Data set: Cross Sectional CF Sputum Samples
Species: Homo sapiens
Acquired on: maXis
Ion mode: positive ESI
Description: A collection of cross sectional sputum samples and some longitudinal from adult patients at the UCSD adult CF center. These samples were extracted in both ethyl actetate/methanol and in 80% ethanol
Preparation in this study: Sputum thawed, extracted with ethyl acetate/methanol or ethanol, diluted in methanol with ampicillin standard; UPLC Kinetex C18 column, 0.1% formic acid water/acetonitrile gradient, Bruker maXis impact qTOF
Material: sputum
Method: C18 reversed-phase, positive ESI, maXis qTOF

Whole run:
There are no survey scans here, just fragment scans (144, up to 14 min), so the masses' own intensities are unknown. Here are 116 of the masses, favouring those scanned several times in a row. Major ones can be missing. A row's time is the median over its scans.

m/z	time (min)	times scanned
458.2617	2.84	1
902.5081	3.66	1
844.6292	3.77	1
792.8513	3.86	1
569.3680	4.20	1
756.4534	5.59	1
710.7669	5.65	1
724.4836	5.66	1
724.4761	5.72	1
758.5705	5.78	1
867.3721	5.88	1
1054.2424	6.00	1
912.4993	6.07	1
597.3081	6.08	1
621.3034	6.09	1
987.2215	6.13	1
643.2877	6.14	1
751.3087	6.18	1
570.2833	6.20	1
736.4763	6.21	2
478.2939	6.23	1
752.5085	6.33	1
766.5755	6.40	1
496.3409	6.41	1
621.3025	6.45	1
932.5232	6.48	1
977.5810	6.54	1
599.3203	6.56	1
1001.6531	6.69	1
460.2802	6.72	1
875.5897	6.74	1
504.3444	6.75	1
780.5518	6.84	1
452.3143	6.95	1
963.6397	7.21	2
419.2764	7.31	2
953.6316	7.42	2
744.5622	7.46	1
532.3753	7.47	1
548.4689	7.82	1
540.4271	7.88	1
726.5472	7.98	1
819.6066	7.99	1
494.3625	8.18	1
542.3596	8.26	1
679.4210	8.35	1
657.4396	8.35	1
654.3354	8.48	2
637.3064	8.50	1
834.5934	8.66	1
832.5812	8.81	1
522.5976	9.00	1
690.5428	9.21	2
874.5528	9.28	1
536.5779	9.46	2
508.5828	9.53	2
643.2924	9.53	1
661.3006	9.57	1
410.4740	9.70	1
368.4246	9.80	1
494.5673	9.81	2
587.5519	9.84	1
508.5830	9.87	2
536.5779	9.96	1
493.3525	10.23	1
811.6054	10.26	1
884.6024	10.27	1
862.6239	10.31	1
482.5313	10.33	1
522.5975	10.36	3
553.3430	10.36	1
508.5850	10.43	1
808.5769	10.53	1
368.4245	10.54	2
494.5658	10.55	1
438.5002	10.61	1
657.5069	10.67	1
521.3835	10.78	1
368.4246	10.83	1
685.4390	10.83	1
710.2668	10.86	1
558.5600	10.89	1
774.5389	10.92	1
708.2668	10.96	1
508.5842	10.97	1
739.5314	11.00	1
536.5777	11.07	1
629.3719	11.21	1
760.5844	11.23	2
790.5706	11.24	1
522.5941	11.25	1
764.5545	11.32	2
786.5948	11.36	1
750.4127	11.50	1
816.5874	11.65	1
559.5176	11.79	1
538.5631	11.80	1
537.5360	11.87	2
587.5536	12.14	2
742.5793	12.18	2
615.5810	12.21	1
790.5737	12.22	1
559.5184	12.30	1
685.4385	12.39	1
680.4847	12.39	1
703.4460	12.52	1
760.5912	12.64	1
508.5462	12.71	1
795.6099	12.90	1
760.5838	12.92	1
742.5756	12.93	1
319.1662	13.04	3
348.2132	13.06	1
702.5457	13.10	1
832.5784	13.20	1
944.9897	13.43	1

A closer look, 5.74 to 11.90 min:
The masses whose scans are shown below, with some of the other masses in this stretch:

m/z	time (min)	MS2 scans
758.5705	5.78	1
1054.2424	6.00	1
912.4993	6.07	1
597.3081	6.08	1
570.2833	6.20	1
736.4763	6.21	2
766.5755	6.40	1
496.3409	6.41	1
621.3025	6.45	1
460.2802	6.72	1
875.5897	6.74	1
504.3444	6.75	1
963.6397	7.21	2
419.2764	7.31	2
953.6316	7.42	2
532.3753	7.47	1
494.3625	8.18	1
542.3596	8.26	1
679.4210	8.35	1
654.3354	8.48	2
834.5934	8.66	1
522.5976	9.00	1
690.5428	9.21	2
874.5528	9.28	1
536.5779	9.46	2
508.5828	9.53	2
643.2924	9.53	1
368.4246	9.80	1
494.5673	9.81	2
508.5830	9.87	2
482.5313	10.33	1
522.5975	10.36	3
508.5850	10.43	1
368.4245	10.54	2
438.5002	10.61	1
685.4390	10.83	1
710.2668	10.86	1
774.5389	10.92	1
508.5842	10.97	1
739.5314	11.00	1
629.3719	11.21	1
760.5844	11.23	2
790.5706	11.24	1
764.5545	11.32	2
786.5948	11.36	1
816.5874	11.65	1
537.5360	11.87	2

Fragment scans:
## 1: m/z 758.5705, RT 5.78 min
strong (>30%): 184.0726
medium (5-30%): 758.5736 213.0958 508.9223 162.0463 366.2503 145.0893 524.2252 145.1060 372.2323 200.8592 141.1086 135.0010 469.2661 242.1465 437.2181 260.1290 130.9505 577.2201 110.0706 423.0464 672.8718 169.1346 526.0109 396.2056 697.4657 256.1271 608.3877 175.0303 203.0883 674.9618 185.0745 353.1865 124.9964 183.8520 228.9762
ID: Fragments are those of a phosphatidylcholine. Mass fits PC 34:2, C42H80NO8P, as [M+H]+.
Peaks: 758.5736 C42H81NO8P+ precursor; 353.1865 C19H30O4P+; 260.1290 C15H18NO3+; 184.0726 C5H15NO4P+

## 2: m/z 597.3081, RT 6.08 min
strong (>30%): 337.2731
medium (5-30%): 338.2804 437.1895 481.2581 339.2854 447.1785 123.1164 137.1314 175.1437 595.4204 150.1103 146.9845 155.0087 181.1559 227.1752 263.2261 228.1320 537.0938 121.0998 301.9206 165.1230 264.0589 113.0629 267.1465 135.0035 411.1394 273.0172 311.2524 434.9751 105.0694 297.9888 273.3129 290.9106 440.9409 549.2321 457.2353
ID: Low-mass fragments fit 165.1230 C6H17N2O3+, 123.1164 C9H15+, 105.0694 C8H9+. Formula: undetermined. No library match.

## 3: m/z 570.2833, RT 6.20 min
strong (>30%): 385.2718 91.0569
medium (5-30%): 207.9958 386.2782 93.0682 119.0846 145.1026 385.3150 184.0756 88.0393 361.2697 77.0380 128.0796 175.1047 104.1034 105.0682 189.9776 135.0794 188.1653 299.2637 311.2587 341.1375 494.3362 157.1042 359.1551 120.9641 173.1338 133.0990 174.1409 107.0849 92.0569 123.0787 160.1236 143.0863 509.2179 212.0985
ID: Low-mass fragments fit 143.0863 C11H11+, 107.0849 C8H11+, 88.0393 C3H6NO2+, 77.0380 C6H5+. Formula: undetermined. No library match.

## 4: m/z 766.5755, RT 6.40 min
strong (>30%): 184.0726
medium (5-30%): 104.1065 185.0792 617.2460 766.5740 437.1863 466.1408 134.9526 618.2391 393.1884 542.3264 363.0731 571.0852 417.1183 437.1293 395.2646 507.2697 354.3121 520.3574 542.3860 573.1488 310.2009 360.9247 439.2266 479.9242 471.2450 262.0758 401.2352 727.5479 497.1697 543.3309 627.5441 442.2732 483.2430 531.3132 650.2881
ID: [M+H]+ of PC O-36:5, C44H80NO7P (rule-based lipid annotation). Sum composition; the individual chains are not resolved.
Peaks: 766.5740 C44H81NO7P+ precursor; 627.5441 C38H76O4P+; 542.3264 C28H49NO7P+; 520.3574 C30H51NO4P+; 442.2732 C23H41NO5P+; 439.2266 C23H36O6P+; 310.2009 C17H28NO4+; 184.0726 C5H15NO4P+; 104.1065 C5H14NO+

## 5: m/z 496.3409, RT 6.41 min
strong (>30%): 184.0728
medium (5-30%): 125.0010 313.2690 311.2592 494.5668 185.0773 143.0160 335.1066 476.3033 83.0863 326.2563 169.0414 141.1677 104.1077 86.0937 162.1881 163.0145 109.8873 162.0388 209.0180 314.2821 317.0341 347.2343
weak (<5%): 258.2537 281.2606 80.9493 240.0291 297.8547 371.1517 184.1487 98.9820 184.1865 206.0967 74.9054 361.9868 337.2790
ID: Fragments are those of a lysophosphatidylcholine. Mass fits LPC 16:0, C24H50NO7P, as [M+H]+.
Peaks: 347.2343 C18H36O4P+; 311.2592 C19H35O3+; 184.0728 C5H15NO4P+; 163.0145 C5H8O4P+; 104.1077 C5H14NO+; 83.0863 C6H11+

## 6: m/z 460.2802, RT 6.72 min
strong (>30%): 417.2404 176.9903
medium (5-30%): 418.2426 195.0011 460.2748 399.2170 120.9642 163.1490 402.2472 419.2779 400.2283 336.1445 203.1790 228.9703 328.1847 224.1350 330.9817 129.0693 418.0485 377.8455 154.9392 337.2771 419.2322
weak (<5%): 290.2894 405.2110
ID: Tentatively the lipid LPE O-16:1 (C21H44NO6P, [M+Na]+). A better scan would help confirm this. Confidence 0.65.
Peaks: 460.2748 C21H44NNaO6P+ precursor; 417.2404 C19H39NaO6P+ (loss of C2H5N); 203.1790 C15H23+; 163.1490 C12H19+; 129.0693 C10H9+

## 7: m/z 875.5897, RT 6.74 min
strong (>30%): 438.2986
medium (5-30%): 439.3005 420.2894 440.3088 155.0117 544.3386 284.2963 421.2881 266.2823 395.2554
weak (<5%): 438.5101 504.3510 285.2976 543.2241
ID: Elutes with scan 6, and together they fit one molecule, C21H44NO6P, as [M+Na]+ there and [2M+H]+ here. So this ion is probably C42H89N2O12P2+.
Peaks: 504.3510 C26H50NO8+; 284.2963 C18H38NO+; 266.2823 C18H36N+

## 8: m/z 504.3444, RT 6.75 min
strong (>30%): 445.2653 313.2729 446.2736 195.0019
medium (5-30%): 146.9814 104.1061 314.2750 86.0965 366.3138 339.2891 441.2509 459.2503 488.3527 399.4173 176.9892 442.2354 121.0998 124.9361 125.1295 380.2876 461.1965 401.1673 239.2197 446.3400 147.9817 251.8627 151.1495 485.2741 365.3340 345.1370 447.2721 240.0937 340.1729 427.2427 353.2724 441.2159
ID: Low-mass fragments fit 104.1061 C5H14NO+, 86.0965 C5H12N+. Commonly read as 104.1061 (choline), 86.0965 (leucine or isoleucine immonium), though other structures fit. Formula: undetermined. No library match.

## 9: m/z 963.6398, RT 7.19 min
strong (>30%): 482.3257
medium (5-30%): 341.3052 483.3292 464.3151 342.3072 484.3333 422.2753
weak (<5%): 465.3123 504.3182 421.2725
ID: The ion is C46H97N2O14P2+. Confidence 0.95.
Peaks: 341.3052 C21H41O3+

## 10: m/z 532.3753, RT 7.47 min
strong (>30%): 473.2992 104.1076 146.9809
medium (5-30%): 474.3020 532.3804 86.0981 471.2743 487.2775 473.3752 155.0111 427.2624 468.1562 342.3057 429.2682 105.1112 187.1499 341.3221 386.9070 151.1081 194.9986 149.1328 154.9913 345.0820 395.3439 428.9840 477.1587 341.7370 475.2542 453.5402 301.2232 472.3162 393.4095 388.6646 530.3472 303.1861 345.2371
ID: Tentatively the lipid LPC O-18:0 (C26H56NO6P, [M+Na]+). Confidence 0.63.
Peaks: 473.3752 C25H55NaO4P+ (loss of CHNO2); 473.2992 C23H47NaO6P+ (loss of C3H9N); 472.3162 C23H48NNaO5P+ (loss of C3H8O); 341.3221 C25H41+; 149.1328 C11H17+; 146.9809 C2H5NaO4P+; 104.1076 C5H14NO+

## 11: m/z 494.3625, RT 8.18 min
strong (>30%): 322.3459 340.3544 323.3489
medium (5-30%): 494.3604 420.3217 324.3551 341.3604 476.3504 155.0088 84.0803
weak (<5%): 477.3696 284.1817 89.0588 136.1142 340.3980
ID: Lipid LPE O-20:1 (C25H52NO6P, [M+H]+); chains and positions are not fixed. Confidence 0.93.
Peaks: 494.3604 C25H53NO6P+ precursor; 476.3504 C25H51NO5P+ (loss of H2O); 420.3217 C22H47NO4P+ (loss of C3H6O2); 322.3459 C22H44N+; 84.0803 C5H10N+

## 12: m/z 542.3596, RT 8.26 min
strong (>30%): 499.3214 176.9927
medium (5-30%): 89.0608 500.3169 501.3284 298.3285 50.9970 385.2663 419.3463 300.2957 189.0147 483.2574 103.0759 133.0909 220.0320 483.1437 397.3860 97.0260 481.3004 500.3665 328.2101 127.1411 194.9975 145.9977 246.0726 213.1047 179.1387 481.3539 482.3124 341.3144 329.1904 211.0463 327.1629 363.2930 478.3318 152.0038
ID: Low-mass fragments fit 103.0759 C5H11O2+, 89.0608 C4H9O2+. Commonly read as 89.0608 (polyethylene glycol unit), though other structures fit. Formula: undetermined. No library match.

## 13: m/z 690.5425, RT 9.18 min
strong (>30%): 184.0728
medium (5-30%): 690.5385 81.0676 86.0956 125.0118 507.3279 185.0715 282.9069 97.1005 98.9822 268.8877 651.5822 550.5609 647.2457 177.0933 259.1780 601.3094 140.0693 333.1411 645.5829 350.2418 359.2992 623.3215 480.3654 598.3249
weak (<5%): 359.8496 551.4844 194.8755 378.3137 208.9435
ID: Level 3: PC O-30:1 | C38H76NO7P | [M+H]+.
Peaks: 690.5385 C38H77NO7P+ precursor; 184.0728 C5H15NO4P+; 97.1005 C7H13+; 86.0956 C5H12N+

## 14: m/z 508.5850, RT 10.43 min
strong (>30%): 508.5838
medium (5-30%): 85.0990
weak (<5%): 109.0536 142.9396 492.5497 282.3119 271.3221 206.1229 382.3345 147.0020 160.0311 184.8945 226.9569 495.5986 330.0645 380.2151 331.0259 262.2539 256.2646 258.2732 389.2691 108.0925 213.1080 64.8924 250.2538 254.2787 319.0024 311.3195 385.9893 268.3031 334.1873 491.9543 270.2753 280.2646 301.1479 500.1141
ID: Tentative composition C35H74N+. A better scan would help confirm this.

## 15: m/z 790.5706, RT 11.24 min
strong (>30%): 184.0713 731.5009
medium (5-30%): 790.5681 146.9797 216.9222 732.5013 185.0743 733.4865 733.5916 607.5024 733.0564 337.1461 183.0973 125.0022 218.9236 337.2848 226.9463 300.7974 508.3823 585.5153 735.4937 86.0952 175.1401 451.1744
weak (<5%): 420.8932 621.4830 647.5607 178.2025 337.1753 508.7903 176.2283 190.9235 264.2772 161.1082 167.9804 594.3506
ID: Tentative composition C46H81NO7P+.

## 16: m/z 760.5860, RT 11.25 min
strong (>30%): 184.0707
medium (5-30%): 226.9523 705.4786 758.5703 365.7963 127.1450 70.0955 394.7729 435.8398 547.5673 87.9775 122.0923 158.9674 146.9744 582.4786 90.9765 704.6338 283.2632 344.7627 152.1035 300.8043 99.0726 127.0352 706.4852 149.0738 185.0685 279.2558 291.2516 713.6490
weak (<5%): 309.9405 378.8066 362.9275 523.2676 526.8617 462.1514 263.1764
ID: The ion is C42H83NO8P+.

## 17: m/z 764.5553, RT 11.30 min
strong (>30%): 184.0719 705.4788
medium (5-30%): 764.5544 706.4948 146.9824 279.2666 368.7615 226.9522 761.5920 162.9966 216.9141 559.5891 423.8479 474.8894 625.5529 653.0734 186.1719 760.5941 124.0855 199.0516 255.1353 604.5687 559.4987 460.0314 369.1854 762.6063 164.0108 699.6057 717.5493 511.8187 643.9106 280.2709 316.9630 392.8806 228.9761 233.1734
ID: Tentatively the lipid PC O-36:5;O (C44H80NO8P, [M+H-H2O]+). Confidence 0.58.
Peaks: 764.5544 C44H79NO7P+ precursor; 706.4948 C41H71O7P+•; 625.5529 C42H73O3+; 604.5687 C39H74NO3+; 369.1854 C26H25O2+; 279.2666 C19H35O+; 255.1353 C10H24O5P+; 233.1734 C12H25O4+; 199.0516 C9H12O3P+; 164.0108 C4H7NO4P+

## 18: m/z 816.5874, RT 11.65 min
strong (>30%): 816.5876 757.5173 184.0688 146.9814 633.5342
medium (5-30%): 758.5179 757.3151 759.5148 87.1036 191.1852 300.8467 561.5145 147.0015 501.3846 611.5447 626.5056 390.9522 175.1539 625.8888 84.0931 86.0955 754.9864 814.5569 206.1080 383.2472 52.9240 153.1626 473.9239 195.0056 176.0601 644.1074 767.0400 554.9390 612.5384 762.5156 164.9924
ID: Tentatively the lipid PC O-38:5 (C46H84NO7P, [M+Na]+). Another ion of the same compound would help confirm this. Confidence 0.64.
Peaks: 816.5876 C46H84NNaO7P+ precursor; 759.5148 C42H75NNaO7P+•; 757.5173 C43H75NaO7P+ (loss of C3H9N); 164.9924 C2H7NaO5P+; 153.1626 C11H21+; 146.9814 C2H5NaO4P+; 86.0955 C5H12N+

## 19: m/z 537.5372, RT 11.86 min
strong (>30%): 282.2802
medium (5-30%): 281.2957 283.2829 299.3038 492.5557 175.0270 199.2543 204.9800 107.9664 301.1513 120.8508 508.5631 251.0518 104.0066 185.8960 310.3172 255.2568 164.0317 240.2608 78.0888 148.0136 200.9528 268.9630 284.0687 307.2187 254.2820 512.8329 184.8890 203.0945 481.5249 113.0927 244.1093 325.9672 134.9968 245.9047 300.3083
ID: Tentative composition C34H69N2O2+. Confidence 0.58.
Chance of each structure for C34H68N2O2 [M+H]+: 20% N-[2-(hexadecanoylamino)ethyl]hexadecanamide, CCCCCCCCCCCCCCCC(=O)NCCNC(=O)CCCCCCCCCCCCCCC; 80% something else
Peaks: 299.3038 C18H39N2O+; 282.2802 C18H36NO+; 281.2957 C18H37N2+

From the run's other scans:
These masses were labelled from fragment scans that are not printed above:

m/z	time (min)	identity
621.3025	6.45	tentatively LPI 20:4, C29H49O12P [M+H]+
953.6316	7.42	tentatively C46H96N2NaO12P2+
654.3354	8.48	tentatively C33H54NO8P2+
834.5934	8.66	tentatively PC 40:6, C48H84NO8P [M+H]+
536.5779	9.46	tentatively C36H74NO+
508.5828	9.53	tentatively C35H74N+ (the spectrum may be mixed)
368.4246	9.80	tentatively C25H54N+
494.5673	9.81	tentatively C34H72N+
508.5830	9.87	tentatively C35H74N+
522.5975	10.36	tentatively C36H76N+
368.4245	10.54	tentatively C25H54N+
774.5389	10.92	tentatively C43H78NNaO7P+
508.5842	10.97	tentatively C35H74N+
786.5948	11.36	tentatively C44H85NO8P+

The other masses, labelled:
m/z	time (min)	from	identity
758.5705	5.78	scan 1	PC 34:2, C42H80NO8P [M+H]+
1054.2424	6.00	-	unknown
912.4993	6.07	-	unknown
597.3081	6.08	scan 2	unknown
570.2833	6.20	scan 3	unknown
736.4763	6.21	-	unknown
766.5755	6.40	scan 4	PC O-36:5, C44H80NO7P [M+H]+
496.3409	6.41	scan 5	LPC 16:0, C24H50NO7P [M+H]+
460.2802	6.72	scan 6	tentatively LPE O-16:1, C21H44NO6P [M+Na]+
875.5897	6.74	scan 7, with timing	probably [2M+H]+ of the molecule that gives 460.2802 (tentatively LPE O-16:1)
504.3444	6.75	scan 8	unknown
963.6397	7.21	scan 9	C46H97N2O14P2+
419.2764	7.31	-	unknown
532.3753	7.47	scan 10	tentatively LPC O-18:0, C26H56NO6P [M+Na]+
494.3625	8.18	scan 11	LPE O-20:1, C25H52NO6P [M+H]+
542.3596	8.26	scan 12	unknown
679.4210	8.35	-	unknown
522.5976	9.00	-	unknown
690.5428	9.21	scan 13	PC O-30:1, C38H76NO7P [M+H]+
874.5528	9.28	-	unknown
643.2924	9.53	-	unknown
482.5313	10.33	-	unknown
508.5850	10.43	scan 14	tentatively C35H74N+
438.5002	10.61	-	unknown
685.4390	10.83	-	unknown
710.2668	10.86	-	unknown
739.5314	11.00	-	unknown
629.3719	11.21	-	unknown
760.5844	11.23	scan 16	probably C42H83NO8P+
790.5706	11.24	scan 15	tentatively C46H81NO7P+
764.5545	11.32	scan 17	tentatively PC O-36:5;O, C44H80NO8P [M+H-H2O]+
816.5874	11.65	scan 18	tentatively PC O-38:5, C46H84NO7P [M+Na]+
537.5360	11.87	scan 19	tentatively C34H69N2O2+

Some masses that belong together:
- At 6.72 min, 2 masses probably come from one molecule, tentatively LPE O-16:1 (C21H44NO6P): 460.2802 [M+Na]+ and 875.5897 [2M+H]+.